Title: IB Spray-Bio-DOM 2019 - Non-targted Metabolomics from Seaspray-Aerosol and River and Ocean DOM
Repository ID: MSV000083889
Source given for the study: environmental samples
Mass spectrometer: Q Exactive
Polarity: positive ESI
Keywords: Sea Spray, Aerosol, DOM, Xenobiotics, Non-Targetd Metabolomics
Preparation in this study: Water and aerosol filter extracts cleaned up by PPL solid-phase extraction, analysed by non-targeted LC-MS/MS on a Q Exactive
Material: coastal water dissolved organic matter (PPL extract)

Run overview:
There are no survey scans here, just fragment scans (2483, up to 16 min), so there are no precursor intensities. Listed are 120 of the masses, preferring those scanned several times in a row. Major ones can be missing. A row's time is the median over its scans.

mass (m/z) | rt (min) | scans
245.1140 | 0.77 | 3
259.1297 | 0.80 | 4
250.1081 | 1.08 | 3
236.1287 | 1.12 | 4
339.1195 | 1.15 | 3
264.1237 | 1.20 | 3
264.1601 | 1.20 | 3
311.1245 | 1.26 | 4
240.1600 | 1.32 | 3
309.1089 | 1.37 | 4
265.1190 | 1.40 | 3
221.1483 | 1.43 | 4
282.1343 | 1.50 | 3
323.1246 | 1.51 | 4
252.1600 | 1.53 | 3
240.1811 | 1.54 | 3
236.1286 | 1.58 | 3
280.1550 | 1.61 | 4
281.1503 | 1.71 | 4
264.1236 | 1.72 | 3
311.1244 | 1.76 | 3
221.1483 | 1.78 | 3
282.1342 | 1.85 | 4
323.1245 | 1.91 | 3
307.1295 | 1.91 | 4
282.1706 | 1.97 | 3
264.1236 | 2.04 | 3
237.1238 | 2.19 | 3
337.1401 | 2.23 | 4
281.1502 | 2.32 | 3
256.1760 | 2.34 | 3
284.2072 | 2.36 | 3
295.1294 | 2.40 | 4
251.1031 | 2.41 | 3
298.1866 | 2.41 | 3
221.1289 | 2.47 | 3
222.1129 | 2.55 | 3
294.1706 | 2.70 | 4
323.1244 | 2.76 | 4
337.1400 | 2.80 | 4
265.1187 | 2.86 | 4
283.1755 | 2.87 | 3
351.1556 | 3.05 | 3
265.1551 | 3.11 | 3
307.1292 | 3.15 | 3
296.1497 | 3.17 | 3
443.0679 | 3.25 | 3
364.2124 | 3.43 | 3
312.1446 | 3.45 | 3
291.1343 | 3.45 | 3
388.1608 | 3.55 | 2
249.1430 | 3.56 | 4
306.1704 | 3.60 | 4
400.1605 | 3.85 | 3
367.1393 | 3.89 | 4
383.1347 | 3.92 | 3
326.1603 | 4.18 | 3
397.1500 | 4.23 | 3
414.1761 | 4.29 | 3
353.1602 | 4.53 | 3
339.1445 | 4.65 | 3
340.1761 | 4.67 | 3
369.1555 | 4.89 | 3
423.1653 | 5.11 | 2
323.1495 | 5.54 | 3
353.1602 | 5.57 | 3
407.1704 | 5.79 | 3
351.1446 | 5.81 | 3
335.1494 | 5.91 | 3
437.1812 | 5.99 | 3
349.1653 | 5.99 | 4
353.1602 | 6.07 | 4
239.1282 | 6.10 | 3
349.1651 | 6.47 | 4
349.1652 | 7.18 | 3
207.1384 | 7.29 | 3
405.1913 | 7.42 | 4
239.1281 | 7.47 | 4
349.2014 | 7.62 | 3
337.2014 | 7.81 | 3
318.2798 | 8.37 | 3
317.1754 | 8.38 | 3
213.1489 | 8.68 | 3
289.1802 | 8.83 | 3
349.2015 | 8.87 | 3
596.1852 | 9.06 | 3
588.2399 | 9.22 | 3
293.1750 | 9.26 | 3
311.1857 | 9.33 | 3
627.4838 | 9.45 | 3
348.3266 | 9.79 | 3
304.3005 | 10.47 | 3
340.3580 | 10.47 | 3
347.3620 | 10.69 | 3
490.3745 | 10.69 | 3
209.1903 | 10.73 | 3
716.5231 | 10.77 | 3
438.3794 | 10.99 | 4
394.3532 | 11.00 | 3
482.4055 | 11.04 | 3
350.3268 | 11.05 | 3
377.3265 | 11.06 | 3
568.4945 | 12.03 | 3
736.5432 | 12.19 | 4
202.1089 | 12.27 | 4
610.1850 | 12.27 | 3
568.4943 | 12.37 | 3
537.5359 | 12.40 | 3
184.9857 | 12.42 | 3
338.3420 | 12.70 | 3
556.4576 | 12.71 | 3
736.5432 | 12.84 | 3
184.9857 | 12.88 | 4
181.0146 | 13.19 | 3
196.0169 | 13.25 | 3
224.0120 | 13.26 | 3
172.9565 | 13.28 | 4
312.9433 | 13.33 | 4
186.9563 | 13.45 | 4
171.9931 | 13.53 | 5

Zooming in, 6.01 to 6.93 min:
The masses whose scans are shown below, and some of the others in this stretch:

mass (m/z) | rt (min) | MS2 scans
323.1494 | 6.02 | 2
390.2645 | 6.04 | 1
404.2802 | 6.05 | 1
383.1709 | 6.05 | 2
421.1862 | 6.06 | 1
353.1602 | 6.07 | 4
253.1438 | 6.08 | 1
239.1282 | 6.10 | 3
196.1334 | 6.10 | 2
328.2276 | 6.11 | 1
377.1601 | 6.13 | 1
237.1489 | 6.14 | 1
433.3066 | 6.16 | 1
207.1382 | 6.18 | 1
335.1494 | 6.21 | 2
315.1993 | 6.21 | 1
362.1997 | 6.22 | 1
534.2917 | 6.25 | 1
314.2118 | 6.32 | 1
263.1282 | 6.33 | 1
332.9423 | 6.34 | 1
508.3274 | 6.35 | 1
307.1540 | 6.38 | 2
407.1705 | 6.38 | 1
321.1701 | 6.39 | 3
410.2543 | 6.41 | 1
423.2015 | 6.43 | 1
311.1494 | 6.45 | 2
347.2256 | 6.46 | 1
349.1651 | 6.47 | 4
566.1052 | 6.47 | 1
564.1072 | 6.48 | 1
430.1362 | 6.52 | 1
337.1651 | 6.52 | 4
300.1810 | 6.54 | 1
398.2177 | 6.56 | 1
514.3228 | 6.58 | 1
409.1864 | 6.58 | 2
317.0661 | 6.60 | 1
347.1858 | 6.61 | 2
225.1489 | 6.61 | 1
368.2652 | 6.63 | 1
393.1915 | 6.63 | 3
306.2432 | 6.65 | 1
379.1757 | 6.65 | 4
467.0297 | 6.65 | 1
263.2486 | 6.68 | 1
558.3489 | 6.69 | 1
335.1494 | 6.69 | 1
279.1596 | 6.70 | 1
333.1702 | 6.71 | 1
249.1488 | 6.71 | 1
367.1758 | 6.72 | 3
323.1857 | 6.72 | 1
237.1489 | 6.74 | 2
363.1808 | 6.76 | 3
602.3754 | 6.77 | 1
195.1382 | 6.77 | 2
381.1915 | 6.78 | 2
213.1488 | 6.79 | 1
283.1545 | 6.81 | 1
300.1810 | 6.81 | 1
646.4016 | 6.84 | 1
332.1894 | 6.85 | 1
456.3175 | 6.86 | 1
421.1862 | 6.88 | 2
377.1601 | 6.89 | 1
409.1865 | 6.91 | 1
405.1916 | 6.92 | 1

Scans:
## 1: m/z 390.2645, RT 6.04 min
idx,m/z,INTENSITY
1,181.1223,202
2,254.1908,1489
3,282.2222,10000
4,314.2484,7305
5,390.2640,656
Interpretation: Likely formula C23H35NO4 ([M+H]+, ion C23H36NO4+).
Peak formulas, by exact mass:
- 254.1908 = C18H24N+
- 282.2222 = C20H28N+
- 314.2484 = C21H32NO+ loss of C2H4O3
- 390.2640 = C23H36NO4+ (precursor)

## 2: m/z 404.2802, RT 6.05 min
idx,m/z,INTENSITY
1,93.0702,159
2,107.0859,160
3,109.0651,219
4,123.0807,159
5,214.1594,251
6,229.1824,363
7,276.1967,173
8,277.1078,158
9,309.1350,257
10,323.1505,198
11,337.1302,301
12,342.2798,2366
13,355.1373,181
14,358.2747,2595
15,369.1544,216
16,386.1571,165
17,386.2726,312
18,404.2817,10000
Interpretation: The ion is C24H38NO4+.
Peak formulas, by exact mass:
- 93.0702 = C7H9+
- 107.0859 = C8H11+
- 109.0651 = C7H9O+
- 123.0807 = C8H11O+
- 214.1594 = C15H20N+
- 229.1824 = C16H23N+•
- 276.1967 = C17H26NO2+
- 342.2798 = C23H36NO+ loss of CH2O3
- 358.2747 = C23H36NO2+ loss of CH2O2
- 404.2817 = C24H38NO4+ (precursor)

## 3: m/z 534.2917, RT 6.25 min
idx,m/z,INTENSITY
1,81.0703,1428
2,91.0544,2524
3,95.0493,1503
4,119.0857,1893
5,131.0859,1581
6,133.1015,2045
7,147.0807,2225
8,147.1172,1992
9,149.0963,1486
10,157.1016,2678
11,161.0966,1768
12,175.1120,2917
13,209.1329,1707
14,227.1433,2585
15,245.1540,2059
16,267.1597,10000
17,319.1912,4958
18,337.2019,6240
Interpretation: Likely formula C25H40O11 ([M+NH4]+, ion C25H44NO11+).
Peak formulas, by exact mass:
- 81.0703 = C6H9+
- 91.0544 = C7H7+
- 95.0493 = C6H7O+
- 119.0857 = C9H11+
- 131.0859 = C10H11+
- 133.1015 = C10H13+
- 147.0807 = C10H11O+
- 147.1172 = C11H15+
- 149.0963 = C10H13O+
- 157.1016 = C12H13+
- 161.0966 = C11H13O+
- 175.1120 = C12H15O+
- 209.1329 = C16H17+
- 227.1433 = C16H19O+
- 245.1540 = C16H21O2+
- 267.1597 = C15H23O4+
- 337.2019 = C19H29O5+

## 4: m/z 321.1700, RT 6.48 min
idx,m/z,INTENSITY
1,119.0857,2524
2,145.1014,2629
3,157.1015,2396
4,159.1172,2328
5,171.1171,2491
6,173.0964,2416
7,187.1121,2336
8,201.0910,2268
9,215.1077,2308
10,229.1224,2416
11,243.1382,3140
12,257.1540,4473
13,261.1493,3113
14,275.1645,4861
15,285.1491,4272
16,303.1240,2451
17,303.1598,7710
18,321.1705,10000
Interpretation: Likely formula C18H24O5 ([M+H]+, ion C18H25O5+).
Peak formulas, by exact mass:
- 119.0857 = C9H11+
- 145.1014 = C11H13+
- 157.1015 = C12H13+
- 159.1172 = C12H15+
- 171.1171 = C13H15+
- 173.0964 = C12H13O+
- 187.1121 = C13H15O+
- 201.0910 = C13H13O2+
- 215.1077 = C14H15O2+
- 229.1224 = C15H17O2+ loss of C3H8O3
- 243.1382 = C16H19O2+ loss of C2H6O3
- 257.1540 = C17H21O2+ loss of CH2O2 + H2O
- 261.1493 = C16H21O3+ loss of C2H4O2
- 275.1645 = C17H23O3+ loss of CH2O2
- 285.1491 = C18H21O3+ loss of 2 H2O
- 303.1598 = C18H23O4+ loss of H2O
- 321.1705 = C18H25O5+ (precursor)

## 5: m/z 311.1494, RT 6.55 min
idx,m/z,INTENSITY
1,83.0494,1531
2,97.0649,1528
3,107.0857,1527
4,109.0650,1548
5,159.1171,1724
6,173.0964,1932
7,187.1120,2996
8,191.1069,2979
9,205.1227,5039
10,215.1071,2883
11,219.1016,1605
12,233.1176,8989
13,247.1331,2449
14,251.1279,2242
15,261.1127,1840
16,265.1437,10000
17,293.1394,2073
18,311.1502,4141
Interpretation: Likely formula C16H22O6 ([M+H]+, ion C16H23O6+).
Peak formulas, by exact mass:
- 83.0494 = C5H7O+
- 97.0649 = C6H9O+
- 107.0857 = C8H11+
- 109.0650 = C7H9O+
- 159.1171 = C12H15+
- 173.0964 = C12H13O+
- 187.1120 = C13H15O+
- 191.1069 = C12H15O2+
- 205.1227 = C13H17O2+
- 215.1071 = C14H15O2+
- 219.1016 = C13H15O3+ loss of C3H8O3
- 233.1176 = C14H17O3+ loss of C2H6O3
- 247.1331 = C15H19O3+ loss of CH2O2 + H2O
- 251.1279 = C14H19O4+ loss of C2H4O2
- 261.1127 = C15H17O4+
- 265.1437 = C15H21O4+ loss of CH2O2
- 293.1394 = C16H21O5+ loss of H2O
- 311.1502 = C16H23O6+ (precursor)

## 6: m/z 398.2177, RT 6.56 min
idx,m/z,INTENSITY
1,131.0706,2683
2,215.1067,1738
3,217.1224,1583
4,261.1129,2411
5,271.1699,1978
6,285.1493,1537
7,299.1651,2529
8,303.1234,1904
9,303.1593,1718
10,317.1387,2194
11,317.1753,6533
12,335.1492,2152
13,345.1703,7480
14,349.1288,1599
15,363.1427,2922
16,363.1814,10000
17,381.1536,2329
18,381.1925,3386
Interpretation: Likely formula C20H28O7 ([M+NH4]+, ion C20H32NO7+).
Peak formulas, by exact mass:
- 131.0706 = C6H11O3+
- 215.1067 = C14H15O2+
- 217.1224 = C14H17O2+
- 271.1699 = C18H23O2+
- 285.1493 = C18H21O3+
- 299.1651 = C19H23O3+
- 303.1234 = C17H19O5+
- 303.1593 = C18H23O4+
- 317.1387 = C18H21O5+
- 317.1753 = C19H25O4+
- 335.1492 = C18H23O6+
- 345.1703 = C20H25O5+ loss of 2 H2O + NH3
- 363.1814 = C20H27O6+ loss of H2O + NH3
- 381.1925 = C20H29O7+ loss of NH3

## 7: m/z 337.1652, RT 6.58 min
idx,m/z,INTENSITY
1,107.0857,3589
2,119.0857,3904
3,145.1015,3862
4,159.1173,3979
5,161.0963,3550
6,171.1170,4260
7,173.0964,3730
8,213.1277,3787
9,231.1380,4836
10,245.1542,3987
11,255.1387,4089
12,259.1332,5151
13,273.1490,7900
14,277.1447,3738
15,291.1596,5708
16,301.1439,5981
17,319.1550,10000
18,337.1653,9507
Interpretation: Likely formula C18H24O6 ([M+H]+, ion C18H25O6+).
Peak formulas, by exact mass:
- 107.0857 = C8H11+
- 119.0857 = C9H11+
- 145.1015 = C11H13+
- 159.1173 = C12H15+
- 161.0963 = C11H13O+
- 171.1170 = C13H15+
- 173.0964 = C12H13O+
- 213.1277 = C15H17O+
- 231.1380 = C15H19O2+
- 245.1542 = C16H21O2+ loss of C2H4O4
- 255.1387 = C17H19O2+
- 259.1332 = C16H19O3+ loss of C2H6O3
- 273.1490 = C17H21O3+ loss of CH2O2 + H2O
- 277.1447 = C16H21O4+ loss of C2H4O2
- 291.1596 = C17H23O4+ loss of CH2O2
- 301.1439 = C18H21O4+ loss of 2 H2O
- 319.1550 = C18H23O5+ loss of H2O
- 337.1653 = C18H25O6+ (precursor)

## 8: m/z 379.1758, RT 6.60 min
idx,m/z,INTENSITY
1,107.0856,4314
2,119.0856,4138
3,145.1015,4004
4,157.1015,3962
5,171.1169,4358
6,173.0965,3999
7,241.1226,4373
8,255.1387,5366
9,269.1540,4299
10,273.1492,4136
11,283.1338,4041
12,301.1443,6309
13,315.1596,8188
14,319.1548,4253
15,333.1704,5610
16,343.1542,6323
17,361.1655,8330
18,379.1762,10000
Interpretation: Likely formula C20H26O7 ([M+H]+, ion C20H27O7+).
Peak formulas, by exact mass:
- 107.0856 = C8H11+
- 119.0856 = C9H11+
- 145.1015 = C11H13+
- 157.1015 = C12H13+
- 171.1169 = C13H15+
- 173.0965 = C12H13O+
- 241.1226 = C16H17O2+
- 255.1387 = C17H19O2+
- 269.1540 = C18H21O2+
- 273.1492 = C17H21O3+
- 283.1338 = C18H19O3+
- 301.1443 = C18H21O4+ loss of C2H6O3
- 315.1596 = C19H23O4+ loss of CH2O2 + H2O
- 319.1548 = C18H23O5+ loss of C2H4O2
- 333.1704 = C19H25O5+ loss of CH2O2
- 343.1542 = C20H23O5+ loss of 2 H2O
- 361.1655 = C20H25O6+ loss of H2O
- 379.1762 = C20H27O7+ (precursor)

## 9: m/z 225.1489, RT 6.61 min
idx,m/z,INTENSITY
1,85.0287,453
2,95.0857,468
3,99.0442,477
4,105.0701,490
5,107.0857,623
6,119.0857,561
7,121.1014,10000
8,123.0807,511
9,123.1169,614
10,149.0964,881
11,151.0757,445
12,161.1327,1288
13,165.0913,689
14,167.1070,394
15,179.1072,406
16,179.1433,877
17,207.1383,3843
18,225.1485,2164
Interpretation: Likely formula C13H20O3 ([M+H]+, ion C13H21O3+).
Peak formulas, by exact mass:
- 85.0287 = C4H5O2+
- 95.0857 = C7H11+
- 99.0442 = C5H7O2+
- 105.0701 = C8H9+
- 107.0857 = C8H11+
- 119.0857 = C9H11+
- 121.1014 = C9H13+
- 123.0807 = C8H11O+
- 123.1169 = C9H15+
- 149.0964 = C10H13O+ loss of C3H8O2
- 151.0757 = C9H11O2+ loss of C4H10O
- 161.1327 = C12H17+ loss of CH2O2 + H2O
- 165.0913 = C10H13O2+ loss of C3H8O
- 179.1072 = C11H15O2+ loss of C2H6O
- 179.1433 = C12H19O+ loss of CH2O2
- 207.1383 = C13H19O2+ loss of H2O
- 225.1485 = C13H21O3+ (precursor)

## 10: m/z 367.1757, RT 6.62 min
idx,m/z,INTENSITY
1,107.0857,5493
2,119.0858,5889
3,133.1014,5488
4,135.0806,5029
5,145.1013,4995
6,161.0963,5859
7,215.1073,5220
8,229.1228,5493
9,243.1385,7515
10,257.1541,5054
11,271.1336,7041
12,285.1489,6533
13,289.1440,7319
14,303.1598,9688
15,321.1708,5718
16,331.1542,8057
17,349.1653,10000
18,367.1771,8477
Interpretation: Likely formula C19H26O7 ([M+H]+, ion C19H27O7+).
Peak formulas, by exact mass:
- 107.0857 = C8H11+
- 119.0858 = C9H11+
- 133.1014 = C10H13+
- 135.0806 = C9H11O+
- 145.1013 = C11H13+
- 161.0963 = C11H13O+
- 215.1073 = C14H15O2+
- 229.1228 = C15H17O2+
- 243.1385 = C16H19O2+
- 257.1541 = C17H21O2+
- 271.1336 = C17H19O3+
- 285.1489 = C18H21O3+
- 289.1440 = C17H21O4+ loss of C2H6O3
- 303.1598 = C18H23O4+ loss of CH2O2 + H2O
- 321.1708 = C18H25O5+ loss of CH2O2
- 331.1542 = C19H23O5+ loss of 2 H2O
- 349.1653 = C19H25O6+ loss of H2O
- 367.1771 = C19H27O7+ (precursor)

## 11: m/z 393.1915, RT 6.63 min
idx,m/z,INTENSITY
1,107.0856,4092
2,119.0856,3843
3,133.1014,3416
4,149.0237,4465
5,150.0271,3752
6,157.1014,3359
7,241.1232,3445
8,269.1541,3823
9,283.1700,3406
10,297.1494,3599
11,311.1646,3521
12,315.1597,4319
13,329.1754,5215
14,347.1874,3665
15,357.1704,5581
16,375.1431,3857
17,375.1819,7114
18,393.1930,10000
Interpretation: Likely formula C21H28O7 ([M+H]+, ion C21H29O7+). Class: Prenol lipids.
Peak formulas, by exact mass:
- 107.0856 = C8H11+
- 119.0856 = C9H11+
- 133.1014 = C10H13+
- 149.0237 = C8H5O3+
- 157.1014 = C12H13+
- 241.1232 = C16H17O2+
- 269.1541 = C18H21O2+
- 283.1700 = C19H23O2+
- 297.1494 = C19H21O3+
- 311.1646 = C20H23O3+
- 315.1597 = C19H23O4+ loss of C2H6O3
- 329.1754 = C20H25O4+ loss of CH2O2 + H2O
- 357.1704 = C21H25O5+ loss of 2 H2O
- 375.1819 = C21H27O6+ loss of H2O
- 393.1930 = C21H29O7+ (precursor)

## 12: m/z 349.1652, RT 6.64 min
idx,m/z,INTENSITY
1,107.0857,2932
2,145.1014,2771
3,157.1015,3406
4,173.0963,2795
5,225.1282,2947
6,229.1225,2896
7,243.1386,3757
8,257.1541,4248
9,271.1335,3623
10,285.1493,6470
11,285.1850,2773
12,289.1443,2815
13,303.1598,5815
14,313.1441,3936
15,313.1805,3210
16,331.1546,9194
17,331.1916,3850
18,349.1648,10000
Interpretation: The ion is C19H25O6+.
Peak formulas, by exact mass:
- 107.0857 = C8H11+
- 145.1014 = C11H13+
- 157.1015 = C12H13+
- 173.0963 = C12H13O+
- 225.1282 = C16H17O+
- 229.1225 = C15H17O2+
- 243.1386 = C16H19O2+
- 257.1541 = C17H21O2+ loss of C2H4O4
- 271.1335 = C17H19O3+ loss of C2H6O3
- 285.1493 = C18H21O3+ loss of CH2O2 + H2O
- 289.1443 = C17H21O4+ loss of C2H4O2
- 303.1598 = C18H23O4+ loss of CH2O2
- 313.1441 = C19H21O4+ loss of 2 H2O
- 331.1546 = C19H23O5+ loss of H2O
- 349.1648 = C19H25O6+ (precursor)

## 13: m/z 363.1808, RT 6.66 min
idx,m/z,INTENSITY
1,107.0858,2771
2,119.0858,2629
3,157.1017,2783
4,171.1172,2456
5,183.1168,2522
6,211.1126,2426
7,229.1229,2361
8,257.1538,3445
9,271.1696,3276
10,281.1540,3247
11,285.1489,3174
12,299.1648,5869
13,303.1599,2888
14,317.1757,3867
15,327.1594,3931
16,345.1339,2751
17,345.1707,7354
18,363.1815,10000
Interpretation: The ion is C20H27O6+.
Peak formulas, by exact mass:
- 107.0858 = C8H11+
- 119.0858 = C9H11+
- 157.1017 = C12H13+
- 171.1172 = C13H15+
- 183.1168 = C14H15+
- 211.1126 = C15H15O+
- 229.1229 = C15H17O2+
- 257.1538 = C17H21O2+
- 271.1696 = C18H23O2+ loss of C2H4O4
- 281.1540 = C19H21O2+
- 285.1489 = C18H21O3+ loss of C2H6O3
- 299.1648 = C19H23O3+ loss of CH2O2 + H2O
- 303.1599 = C18H23O4+ loss of C2H4O2
- 317.1757 = C19H25O4+ loss of CH2O2
- 327.1594 = C20H23O4+ loss of 2 H2O
- 345.1707 = C20H25O5+ loss of H2O
- 363.1815 = C20H27O6+ (precursor)

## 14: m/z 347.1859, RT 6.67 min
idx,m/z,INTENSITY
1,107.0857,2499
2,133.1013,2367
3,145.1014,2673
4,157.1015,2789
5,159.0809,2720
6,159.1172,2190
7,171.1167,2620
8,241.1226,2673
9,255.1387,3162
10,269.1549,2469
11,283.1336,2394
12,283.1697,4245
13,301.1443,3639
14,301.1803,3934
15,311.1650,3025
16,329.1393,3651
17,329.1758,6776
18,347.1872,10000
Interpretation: The ion is C20H27O5+.
Peak formulas, by exact mass:
- 107.0857 = C8H11+
- 133.1013 = C10H13+
- 145.1014 = C11H13+
- 157.1015 = C12H13+
- 159.0809 = C11H11O+
- 159.1172 = C12H15+
- 171.1167 = C13H15+
- 241.1226 = C16H17O2+
- 255.1387 = C17H19O2+ loss of C3H8O3
- 269.1549 = C18H21O2+ loss of C2H6O3
- 283.1336 = C18H19O3+
- 283.1697 = C19H23O2+ loss of CH2O2 + H2O
- 301.1443 = C18H21O4+ loss of C2H6O
- 301.1803 = C19H25O3+ loss of CH2O2
- 311.1650 = C20H23O3+ loss of 2 H2O
- 329.1758 = C20H25O4+ loss of H2O
- 347.1872 = C20H27O5+ (precursor)

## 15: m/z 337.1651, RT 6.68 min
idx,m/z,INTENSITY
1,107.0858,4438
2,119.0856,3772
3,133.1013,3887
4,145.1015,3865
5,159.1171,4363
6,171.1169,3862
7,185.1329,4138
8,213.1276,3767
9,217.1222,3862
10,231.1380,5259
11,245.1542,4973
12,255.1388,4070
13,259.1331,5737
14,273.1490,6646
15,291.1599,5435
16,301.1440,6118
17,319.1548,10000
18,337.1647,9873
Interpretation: Likely formula C18H24O6 ([M+H]+, ion C18H25O6+).
Peak formulas, by exact mass:
- 107.0858 = C8H11+
- 119.0856 = C9H11+
- 133.1013 = C10H13+
- 145.1015 = C11H13+
- 159.1171 = C12H15+
- 171.1169 = C13H15+
- 185.1329 = C14H17+
- 213.1276 = C15H17O+
- 217.1222 = C14H17O2+
- 231.1380 = C15H19O2+
- 245.1542 = C16H21O2+ loss of C2H4O4
- 255.1388 = C17H19O2+
- 259.1331 = C16H19O3+ loss of C2H6O3
- 273.1490 = C17H21O3+ loss of CH2O2 + H2O
- 291.1599 = C17H23O4+ loss of CH2O2
- 301.1440 = C18H21O4+ loss of 2 H2O
- 319.1548 = C18H23O5+ loss of H2O
- 337.1647 = C18H25O6+ (precursor)

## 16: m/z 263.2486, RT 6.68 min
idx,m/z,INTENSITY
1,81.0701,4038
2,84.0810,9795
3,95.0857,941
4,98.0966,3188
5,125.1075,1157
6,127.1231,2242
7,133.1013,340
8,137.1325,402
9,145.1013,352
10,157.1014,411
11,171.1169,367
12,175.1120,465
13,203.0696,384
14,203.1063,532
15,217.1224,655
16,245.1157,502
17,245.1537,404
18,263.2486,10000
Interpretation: The ion is C17H31N2+.
Peak formulas, by exact mass:
- 81.0701 = C6H9+
- 84.0810 = C5H10N+
- 95.0857 = C7H11+
- 98.0966 = C6H12N+
- 125.1075 = C7H13N2+
- 127.1231 = C7H15N2+
- 137.1325 = C10H17+
- 263.2486 = C17H31N2+ (precursor)

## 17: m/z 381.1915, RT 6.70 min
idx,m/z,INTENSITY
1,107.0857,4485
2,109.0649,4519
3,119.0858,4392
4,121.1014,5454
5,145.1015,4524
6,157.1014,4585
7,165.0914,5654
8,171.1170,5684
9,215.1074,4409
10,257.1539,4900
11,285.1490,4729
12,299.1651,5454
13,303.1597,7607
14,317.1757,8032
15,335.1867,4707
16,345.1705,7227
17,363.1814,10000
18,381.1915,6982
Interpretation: Likely formula C20H28O7 ([M+H]+, ion C20H29O7+).
Peak formulas, by exact mass:
- 107.0857 = C8H11+
- 109.0649 = C7H9O+
- 119.0858 = C9H11+
- 121.1014 = C9H13+
- 145.1015 = C11H13+
- 157.1014 = C12H13+
- 165.0914 = C10H13O2+
- 171.1170 = C13H15+
- 215.1074 = C14H15O2+
- 257.1539 = C17H21O2+
- 285.1490 = C18H21O3+
- 299.1651 = C19H23O3+
- 303.1597 = C18H23O4+ loss of C2H6O3
- 317.1757 = C19H25O4+ loss of CH2O2 + H2O
- 335.1867 = C19H27O5+ loss of CH2O2
- 345.1705 = C20H25O5+ loss of 2 H2O
- 363.1814 = C20H27O6+ loss of H2O
- 381.1915 = C20H29O7+ (precursor)

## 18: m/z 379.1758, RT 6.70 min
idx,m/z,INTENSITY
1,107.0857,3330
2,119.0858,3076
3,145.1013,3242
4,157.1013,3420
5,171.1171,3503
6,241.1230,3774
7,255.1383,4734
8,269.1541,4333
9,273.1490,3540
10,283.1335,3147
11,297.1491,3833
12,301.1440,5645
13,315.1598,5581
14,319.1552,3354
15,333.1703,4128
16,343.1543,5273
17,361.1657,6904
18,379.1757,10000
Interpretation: Likely formula C20H26O7 ([M+H]+, ion C20H27O7+).
Peak formulas, by exact mass:
- 107.0857 = C8H11+
- 119.0858 = C9H11+
- 145.1013 = C11H13+
- 157.1013 = C12H13+
- 171.1171 = C13H15+
- 241.1230 = C16H17O2+
- 255.1383 = C17H19O2+
- 269.1541 = C18H21O2+
- 273.1490 = C17H21O3+
- 283.1335 = C18H19O3+
- 297.1491 = C19H21O3+
- 301.1440 = C18H21O4+ loss of C2H6O3
- 315.1598 = C19H23O4+ loss of CH2O2 + H2O
- 319.1552 = C18H23O5+ loss of C2H4O2
- 333.1703 = C19H25O5+ loss of CH2O2
- 343.1543 = C20H23O5+ loss of 2 H2O
- 361.1657 = C20H25O6+ loss of H2O
- 379.1757 = C20H27O7+ (precursor)

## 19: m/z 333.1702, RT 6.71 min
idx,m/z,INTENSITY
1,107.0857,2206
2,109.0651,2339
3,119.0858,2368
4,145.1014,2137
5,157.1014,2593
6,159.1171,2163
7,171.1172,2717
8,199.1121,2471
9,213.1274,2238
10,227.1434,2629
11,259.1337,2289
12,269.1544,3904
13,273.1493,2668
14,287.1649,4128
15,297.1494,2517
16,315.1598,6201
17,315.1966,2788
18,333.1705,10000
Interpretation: The ion is C19H25O5+.
Peak formulas, by exact mass:
- 107.0857 = C8H11+
- 109.0651 = C7H9O+
- 119.0858 = C9H11+
- 145.1014 = C11H13+
- 157.1014 = C12H13+
- 159.1171 = C12H15+
- 171.1172 = C13H15+
- 199.1121 = C14H15O+
- 213.1274 = C15H17O+
- 227.1434 = C16H19O+
- 259.1337 = C16H19O3+ loss of C3H6O2
- 269.1544 = C18H21O2+ loss of CH2O2 + H2O
- 273.1493 = C17H21O3+ loss of C2H4O2
- 287.1649 = C18H23O3+ loss of CH2O2
- 297.1494 = C19H21O3+ loss of 2 H2O
- 315.1598 = C19H23O4+ loss of H2O
- 333.1705 = C19H25O5+ (precursor)

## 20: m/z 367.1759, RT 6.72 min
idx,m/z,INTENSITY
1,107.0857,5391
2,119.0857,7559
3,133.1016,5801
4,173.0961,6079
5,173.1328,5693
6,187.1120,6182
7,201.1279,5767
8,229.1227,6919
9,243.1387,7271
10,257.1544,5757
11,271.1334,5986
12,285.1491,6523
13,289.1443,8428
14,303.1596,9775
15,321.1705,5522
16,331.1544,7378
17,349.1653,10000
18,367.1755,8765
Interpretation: Likely formula C19H26O7 ([M+H]+, ion C19H27O7+).
Peak formulas, by exact mass:
- 107.0857 = C8H11+
- 119.0857 = C9H11+
- 133.1016 = C10H13+
- 173.0961 = C12H13O+
- 173.1328 = C13H17+
- 187.1120 = C13H15O+
- 201.1279 = C14H17O+
- 229.1227 = C15H17O2+
- 243.1387 = C16H19O2+
- 257.1544 = C17H21O2+
- 271.1334 = C17H19O3+
- 285.1491 = C18H21O3+
- 289.1443 = C17H21O4+ loss of C2H6O3
- 303.1596 = C18H23O4+ loss of CH2O2 + H2O
- 321.1705 = C18H25O5+ loss of CH2O2
- 331.1544 = C19H23O5+ loss of 2 H2O
- 349.1653 = C19H25O6+ loss of H2O
- 367.1755 = C19H27O7+ (precursor)

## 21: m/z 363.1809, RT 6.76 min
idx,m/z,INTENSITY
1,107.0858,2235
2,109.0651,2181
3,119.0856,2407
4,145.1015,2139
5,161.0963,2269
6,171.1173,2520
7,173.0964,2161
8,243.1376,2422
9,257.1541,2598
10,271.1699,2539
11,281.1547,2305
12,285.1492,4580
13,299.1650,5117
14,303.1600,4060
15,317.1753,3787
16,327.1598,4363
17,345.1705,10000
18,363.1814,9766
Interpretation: The ion is C20H27O6+.
Peak formulas, by exact mass:
- 107.0858 = C8H11+
- 109.0651 = C7H9O+
- 119.0856 = C9H11+
- 145.1015 = C11H13+
- 161.0963 = C11H13O+
- 171.1173 = C13H15+
- 173.0964 = C12H13O+
- 243.1376 = C16H19O2+
- 257.1541 = C17H21O2+
- 271.1699 = C18H23O2+ loss of C2H4O4
- 281.1547 = C19H21O2+
- 285.1492 = C18H21O3+ loss of C2H6O3
- 299.1650 = C19H23O3+ loss of CH2O2 + H2O
- 303.1600 = C18H23O4+ loss of C2H4O2
- 317.1753 = C19H25O4+ loss of CH2O2
- 327.1598 = C20H23O4+ loss of 2 H2O
- 345.1705 = C20H25O5+ loss of H2O
- 363.1814 = C20H27O6+ (precursor)

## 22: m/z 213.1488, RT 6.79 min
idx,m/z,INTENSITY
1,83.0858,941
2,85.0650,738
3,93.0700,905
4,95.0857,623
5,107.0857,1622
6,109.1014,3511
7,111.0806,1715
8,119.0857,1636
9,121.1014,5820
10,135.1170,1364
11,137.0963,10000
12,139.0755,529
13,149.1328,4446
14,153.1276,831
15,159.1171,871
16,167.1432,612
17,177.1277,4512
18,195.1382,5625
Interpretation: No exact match. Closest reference: gamma-Decalactone, CCCCCCC1CCC(=O)O1 ([M+H]+ 171.1380), shifted by +42.0106 (+C2H2O). So [M+H]+ of C12H20O3. The scaffold is a hypothesis.
Peak formulas, by exact mass:
- 83.0858 = C6H11+
- 85.0650 = C5H9O+
- 93.0700 = C7H9+
- 95.0857 = C7H11+
- 107.0857 = C8H11+
- 109.1014 = C8H13+
- 111.0806 = C7H11O+
- 119.0857 = C9H11+
- 135.1170 = C10H15+ loss of C2H6O3
- 137.0963 = C9H13O+ loss of C3H8O2
- 139.0755 = C8H11O2+ loss of C4H10O
- 153.1276 = C10H17O+ loss of C2H4O2
- 177.1277 = C12H17O+ loss of 2 H2O
- 195.1382 = C12H19O2+ loss of H2O

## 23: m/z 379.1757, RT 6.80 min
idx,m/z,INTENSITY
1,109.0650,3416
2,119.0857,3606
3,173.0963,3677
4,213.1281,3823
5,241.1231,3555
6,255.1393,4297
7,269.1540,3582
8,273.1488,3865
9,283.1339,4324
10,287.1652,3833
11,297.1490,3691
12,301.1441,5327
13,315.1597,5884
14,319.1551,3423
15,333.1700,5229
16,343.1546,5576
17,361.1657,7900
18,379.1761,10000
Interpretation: Likely formula C20H26O7 ([M+H]+, ion C20H27O7+).
Peak formulas, by exact mass:
- 109.0650 = C7H9O+
- 119.0857 = C9H11+
- 173.0963 = C12H13O+
- 213.1281 = C15H17O+
- 241.1231 = C16H17O2+
- 255.1393 = C17H19O2+
- 269.1540 = C18H21O2+
- 273.1488 = C17H21O3+
- 283.1339 = C18H19O3+
- 287.1652 = C18H23O3+ loss of C2H4O4
- 297.1490 = C19H21O3+
- 301.1441 = C18H21O4+ loss of C2H6O3
- 315.1597 = C19H23O4+ loss of CH2O2 + H2O
- 319.1551 = C18H23O5+ loss of C2H4O2
- 333.1700 = C19H25O5+ loss of CH2O2
- 343.1546 = C20H23O5+ loss of 2 H2O
- 361.1657 = C20H25O6+ loss of H2O
- 379.1761 = C20H27O7+ (precursor)

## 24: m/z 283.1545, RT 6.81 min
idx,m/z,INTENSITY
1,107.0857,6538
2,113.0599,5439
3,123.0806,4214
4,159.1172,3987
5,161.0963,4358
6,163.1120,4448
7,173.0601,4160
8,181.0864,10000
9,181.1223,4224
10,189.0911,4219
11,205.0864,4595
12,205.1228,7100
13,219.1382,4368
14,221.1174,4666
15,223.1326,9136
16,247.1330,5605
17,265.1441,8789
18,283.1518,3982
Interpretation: The ion is C15H23O5+.
Peak formulas, by exact mass:
- 107.0857 = C8H11+
- 113.0599 = C6H9O2+
- 123.0806 = C8H11O+
- 159.1172 = C12H15+
- 161.0963 = C11H13O+
- 163.1120 = C11H15O+
- 181.0864 = C10H13O3+
- 181.1223 = C11H17O2+
- 189.0911 = C12H13O2+
- 205.0864 = C12H13O3+
- 205.1228 = C13H17O2+ loss of C2H6O3
- 219.1382 = C14H19O2+ loss of CH2O2 + H2O
- 221.1174 = C13H17O3+ loss of C2H6O2
- 223.1326 = C13H19O3+ loss of C2H4O2
- 247.1330 = C15H19O3+ loss of 2 H2O
- 265.1441 = C15H21O4+ loss of H2O
- 283.1518 = C15H23O5+ (precursor)

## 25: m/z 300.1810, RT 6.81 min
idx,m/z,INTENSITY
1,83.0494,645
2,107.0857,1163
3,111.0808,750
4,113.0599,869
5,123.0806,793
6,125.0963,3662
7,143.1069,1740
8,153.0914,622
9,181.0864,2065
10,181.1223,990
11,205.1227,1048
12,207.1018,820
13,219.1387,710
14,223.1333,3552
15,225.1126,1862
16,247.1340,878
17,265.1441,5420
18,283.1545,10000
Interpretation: Likely formula C15H22O5 ([M+NH4]+, ion C15H26NO5+).
Peak formulas, by exact mass:
- 83.0494 = C5H7O+
- 107.0857 = C8H11+
- 111.0808 = C7H11O+
- 113.0599 = C6H9O2+
- 123.0806 = C8H11O+
- 125.0963 = C8H13O+
- 143.1069 = C8H15O2+
- 153.0914 = C9H13O2+
- 181.0864 = C10H13O3+
- 181.1223 = C11H17O2+
- 205.1227 = C13H17O2+
- 207.1018 = C12H15O3+
- 219.1387 = C14H19O2+
- 223.1333 = C13H19O3+ loss of C2H7NO2
- 225.1126 = C12H17O4+ loss of C3H9NO
- 247.1340 = C15H19O3+ loss of 2 H2O + NH3
- 265.1441 = C15H21O4+ loss of H2O + NH3
- 283.1545 = C15H23O5+ loss of NH3

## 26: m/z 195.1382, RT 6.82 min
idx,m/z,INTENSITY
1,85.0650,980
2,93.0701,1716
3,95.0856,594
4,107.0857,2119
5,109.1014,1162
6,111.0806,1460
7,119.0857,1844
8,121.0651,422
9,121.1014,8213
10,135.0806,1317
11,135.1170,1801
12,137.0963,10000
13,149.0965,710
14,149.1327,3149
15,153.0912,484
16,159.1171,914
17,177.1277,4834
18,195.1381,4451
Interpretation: Appears at about the same time as scan 22, and the two masses fit one molecule, C12H20O3, as [M+H]+ there and [M+H-H2O]+ here. The ion is then C12H19O2+.
Peak formulas, by exact mass:
- 85.0650 = C5H9O+
- 93.0701 = C7H9+
- 95.0856 = C7H11+
- 107.0857 = C8H11+ loss of C4H8O2
- 109.1014 = C8H13+ loss of C4H6O2
- 111.0806 = C7H11O+ loss of C5H8O
- 119.0857 = C9H11+ loss of C3H8O2
- 121.0651 = C8H9O+ loss of C4H10O
- 121.1014 = C9H13+ loss of C3H6O2
- 135.0806 = C9H11O+ loss of C3H8O
- 135.1170 = C10H15+ loss of C2H4O2
- 137.0963 = C9H13O+ loss of C3H6O
- 149.0965 = C10H13O+ loss of C2H6O
- 149.1327 = C11H17+ loss of CH2O2
- 153.0912 = C9H13O2+ loss of C3H6
- 159.1171 = C12H15+ loss of 2 H2O
- 177.1277 = C12H17O+ loss of H2O
- 195.1381 = C12H19O2+ (precursor)

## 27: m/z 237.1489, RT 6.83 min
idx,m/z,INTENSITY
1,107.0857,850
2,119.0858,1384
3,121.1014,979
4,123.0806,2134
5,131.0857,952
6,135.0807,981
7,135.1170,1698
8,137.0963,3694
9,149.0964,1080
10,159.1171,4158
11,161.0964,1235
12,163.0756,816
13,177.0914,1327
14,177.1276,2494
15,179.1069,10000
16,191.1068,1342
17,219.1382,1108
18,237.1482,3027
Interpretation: Likely formula C14H20O3 ([M+H]+, ion C14H21O3+).
Peak formulas, by exact mass:
- 107.0857 = C8H11+
- 119.0858 = C9H11+
- 121.1014 = C9H13+
- 123.0806 = C8H11O+
- 131.0857 = C10H11+
- 135.0807 = C9H11O+
- 135.1170 = C10H15+
- 137.0963 = C9H13O+
- 149.0964 = C10H13O+ loss of C4H8O2
- 159.1171 = C12H15+ loss of C2H6O3
- 161.0964 = C11H13O+ loss of C3H8O2
- 163.0756 = C10H11O2+ loss of C4H10O
- 177.0914 = C11H13O2+ loss of C3H8O
- 177.1276 = C12H17O+ loss of C2H4O2
- 179.1069 = C11H15O2+ loss of C3H6O
- 191.1068 = C12H15O2+ loss of C2H6O
- 219.1382 = C14H19O2+ loss of H2O
- 237.1482 = C14H21O3+ (precursor)
Possible structures for C14H20O3 [M+H]+ (probability):
- CC(=O)C=C(C)C12OOC(C=C1C)CC2(C)C 0.39
- CC(=O)C=C(C)C12OC1(C)C1OC1CC2(C)C 0.07
- CC(=O)C=CC12OC1(C)C1(CCC2(C)C)CO1 0.05
- other 0.49

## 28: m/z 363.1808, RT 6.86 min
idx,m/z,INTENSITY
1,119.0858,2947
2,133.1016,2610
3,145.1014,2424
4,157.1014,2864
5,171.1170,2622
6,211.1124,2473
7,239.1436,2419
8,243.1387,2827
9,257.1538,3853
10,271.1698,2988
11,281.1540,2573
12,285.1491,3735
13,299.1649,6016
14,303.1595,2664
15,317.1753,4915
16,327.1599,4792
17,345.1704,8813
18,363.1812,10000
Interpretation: The ion is C20H27O6+.
Peak formulas, by exact mass:
- 119.0858 = C9H11+
- 133.1016 = C10H13+
- 145.1014 = C11H13+
- 157.1014 = C12H13+
- 171.1170 = C13H15+
- 211.1124 = C15H15O+
- 239.1436 = C17H19O+
- 243.1387 = C16H19O2+
- 257.1538 = C17H21O2+
- 271.1698 = C18H23O2+ loss of C2H4O4
- 281.1540 = C19H21O2+
- 285.1491 = C18H21O3+ loss of C2H6O3
- 299.1649 = C19H23O3+ loss of CH2O2 + H2O
- 303.1595 = C18H23O4+ loss of C2H4O2
- 317.1753 = C19H25O4+ loss of CH2O2
- 327.1599 = C20H23O4+ loss of 2 H2O
- 345.1704 = C20H25O5+ loss of H2O
- 363.1812 = C20H27O6+ (precursor)

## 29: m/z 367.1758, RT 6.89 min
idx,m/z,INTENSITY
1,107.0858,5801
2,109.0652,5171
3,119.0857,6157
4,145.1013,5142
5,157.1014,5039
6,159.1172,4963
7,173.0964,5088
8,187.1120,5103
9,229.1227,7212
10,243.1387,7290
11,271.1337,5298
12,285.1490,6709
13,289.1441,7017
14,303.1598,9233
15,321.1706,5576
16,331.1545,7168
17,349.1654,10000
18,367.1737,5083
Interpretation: Likely formula C19H26O7 ([M+H]+, ion C19H27O7+).
Peak formulas, by exact mass:
- 107.0858 = C8H11+
- 109.0652 = C7H9O+
- 119.0857 = C9H11+
- 145.1013 = C11H13+
- 157.1014 = C12H13+
- 159.1172 = C12H15+
- 173.0964 = C12H13O+
- 187.1120 = C13H15O+
- 229.1227 = C15H17O2+
- 243.1387 = C16H19O2+
- 271.1337 = C17H19O3+
- 285.1490 = C18H21O3+
- 289.1441 = C17H21O4+ loss of C2H6O3
- 303.1598 = C18H23O4+ loss of CH2O2 + H2O
- 321.1706 = C18H25O5+ loss of CH2O2
- 331.1545 = C19H23O5+ loss of 2 H2O
- 349.1654 = C19H25O6+ loss of H2O
- 367.1737 = C19H27O7+ (precursor)

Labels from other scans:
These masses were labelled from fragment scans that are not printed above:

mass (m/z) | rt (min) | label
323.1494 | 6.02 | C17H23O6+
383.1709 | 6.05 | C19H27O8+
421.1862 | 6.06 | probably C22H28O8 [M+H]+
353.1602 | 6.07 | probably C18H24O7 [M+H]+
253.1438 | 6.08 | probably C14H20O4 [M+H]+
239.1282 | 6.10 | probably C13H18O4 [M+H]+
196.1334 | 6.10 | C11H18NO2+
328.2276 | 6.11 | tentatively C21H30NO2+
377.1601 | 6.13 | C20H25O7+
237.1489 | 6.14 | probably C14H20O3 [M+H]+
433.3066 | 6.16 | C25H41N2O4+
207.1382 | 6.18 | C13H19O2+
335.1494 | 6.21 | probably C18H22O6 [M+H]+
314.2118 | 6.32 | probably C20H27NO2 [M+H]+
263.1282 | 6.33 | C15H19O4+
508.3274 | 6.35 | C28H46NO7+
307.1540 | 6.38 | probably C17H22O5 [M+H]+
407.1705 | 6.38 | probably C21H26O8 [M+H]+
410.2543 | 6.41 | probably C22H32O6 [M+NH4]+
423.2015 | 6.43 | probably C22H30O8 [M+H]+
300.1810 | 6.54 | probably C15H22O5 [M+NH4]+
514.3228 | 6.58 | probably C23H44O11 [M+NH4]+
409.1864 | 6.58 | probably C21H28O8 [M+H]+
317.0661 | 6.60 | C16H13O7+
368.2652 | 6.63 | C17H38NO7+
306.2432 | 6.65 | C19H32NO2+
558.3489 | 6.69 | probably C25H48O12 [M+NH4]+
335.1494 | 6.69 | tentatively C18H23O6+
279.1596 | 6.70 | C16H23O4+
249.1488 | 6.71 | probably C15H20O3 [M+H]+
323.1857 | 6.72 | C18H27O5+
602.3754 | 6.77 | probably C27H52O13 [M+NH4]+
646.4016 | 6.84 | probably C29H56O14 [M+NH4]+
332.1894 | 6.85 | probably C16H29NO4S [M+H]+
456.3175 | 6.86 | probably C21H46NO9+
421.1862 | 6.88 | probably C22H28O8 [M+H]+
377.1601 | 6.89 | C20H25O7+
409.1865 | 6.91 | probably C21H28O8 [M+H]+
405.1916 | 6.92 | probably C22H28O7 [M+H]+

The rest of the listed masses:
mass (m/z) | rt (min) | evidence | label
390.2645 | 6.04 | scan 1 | probably C23H35NO4 [M+H]+
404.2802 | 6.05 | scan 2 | C24H38NO4+
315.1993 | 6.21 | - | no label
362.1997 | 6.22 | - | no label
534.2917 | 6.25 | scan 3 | probably C25H40O11 [M+NH4]+
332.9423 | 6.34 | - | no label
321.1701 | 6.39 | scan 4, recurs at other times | probably C18H24O5 [M+H]+ (perhaps background, or a peak's tail)
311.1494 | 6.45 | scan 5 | probably C16H22O6 [M+H]+
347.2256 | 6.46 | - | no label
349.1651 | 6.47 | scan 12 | C19H25O6+
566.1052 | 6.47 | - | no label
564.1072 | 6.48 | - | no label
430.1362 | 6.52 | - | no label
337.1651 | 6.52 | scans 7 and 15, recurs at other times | probably C18H24O6 [M+H]+ (perhaps background, or a peak's tail)
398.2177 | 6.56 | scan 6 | probably C20H28O7 [M+NH4]+
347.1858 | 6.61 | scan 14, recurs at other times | C20H27O5+ (perhaps background, or a peak's tail)
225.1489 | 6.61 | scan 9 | probably C13H20O3 [M+H]+
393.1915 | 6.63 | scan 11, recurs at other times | probably C21H28O7 [M+H]+ (perhaps background, or a peak's tail)
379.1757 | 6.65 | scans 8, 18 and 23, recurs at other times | probably C20H26O7 [M+H]+ (perhaps background, or a peak's tail)
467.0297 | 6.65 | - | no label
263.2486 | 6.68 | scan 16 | C17H31N2+
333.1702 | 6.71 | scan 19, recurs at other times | C19H25O5+ (perhaps background, or a peak's tail)
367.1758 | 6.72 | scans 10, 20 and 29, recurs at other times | probably C19H26O7 [M+H]+ (perhaps background, or a peak's tail)
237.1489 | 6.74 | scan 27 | probably C14H20O3 [M+H]+
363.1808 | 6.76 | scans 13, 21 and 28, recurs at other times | C20H27O6+ (perhaps background, or a peak's tail)
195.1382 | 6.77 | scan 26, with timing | probably [M+H-H2O]+ of the molecule that gives 213.1488 (C12H20O3)
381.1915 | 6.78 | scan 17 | probably C20H28O7 [M+H]+
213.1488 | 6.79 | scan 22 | probably C12H20O3 [M+H]+
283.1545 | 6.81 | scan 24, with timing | probably [M+H]+ of the molecule that gives 300.1810 (C15H22O5)
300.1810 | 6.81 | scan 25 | probably C15H22O5 [M+NH4]+

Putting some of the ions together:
- At 6.79 min, 2 masses probably come from one molecule, C12H20O3: 213.1488 [M+H]+ and 195.1382 [M+H-H2O]+.
- At 6.81 min, 2 masses probably come from one molecule, C15H22O5: 300.1810 [M+NH4]+ and 283.1545 [M+H]+.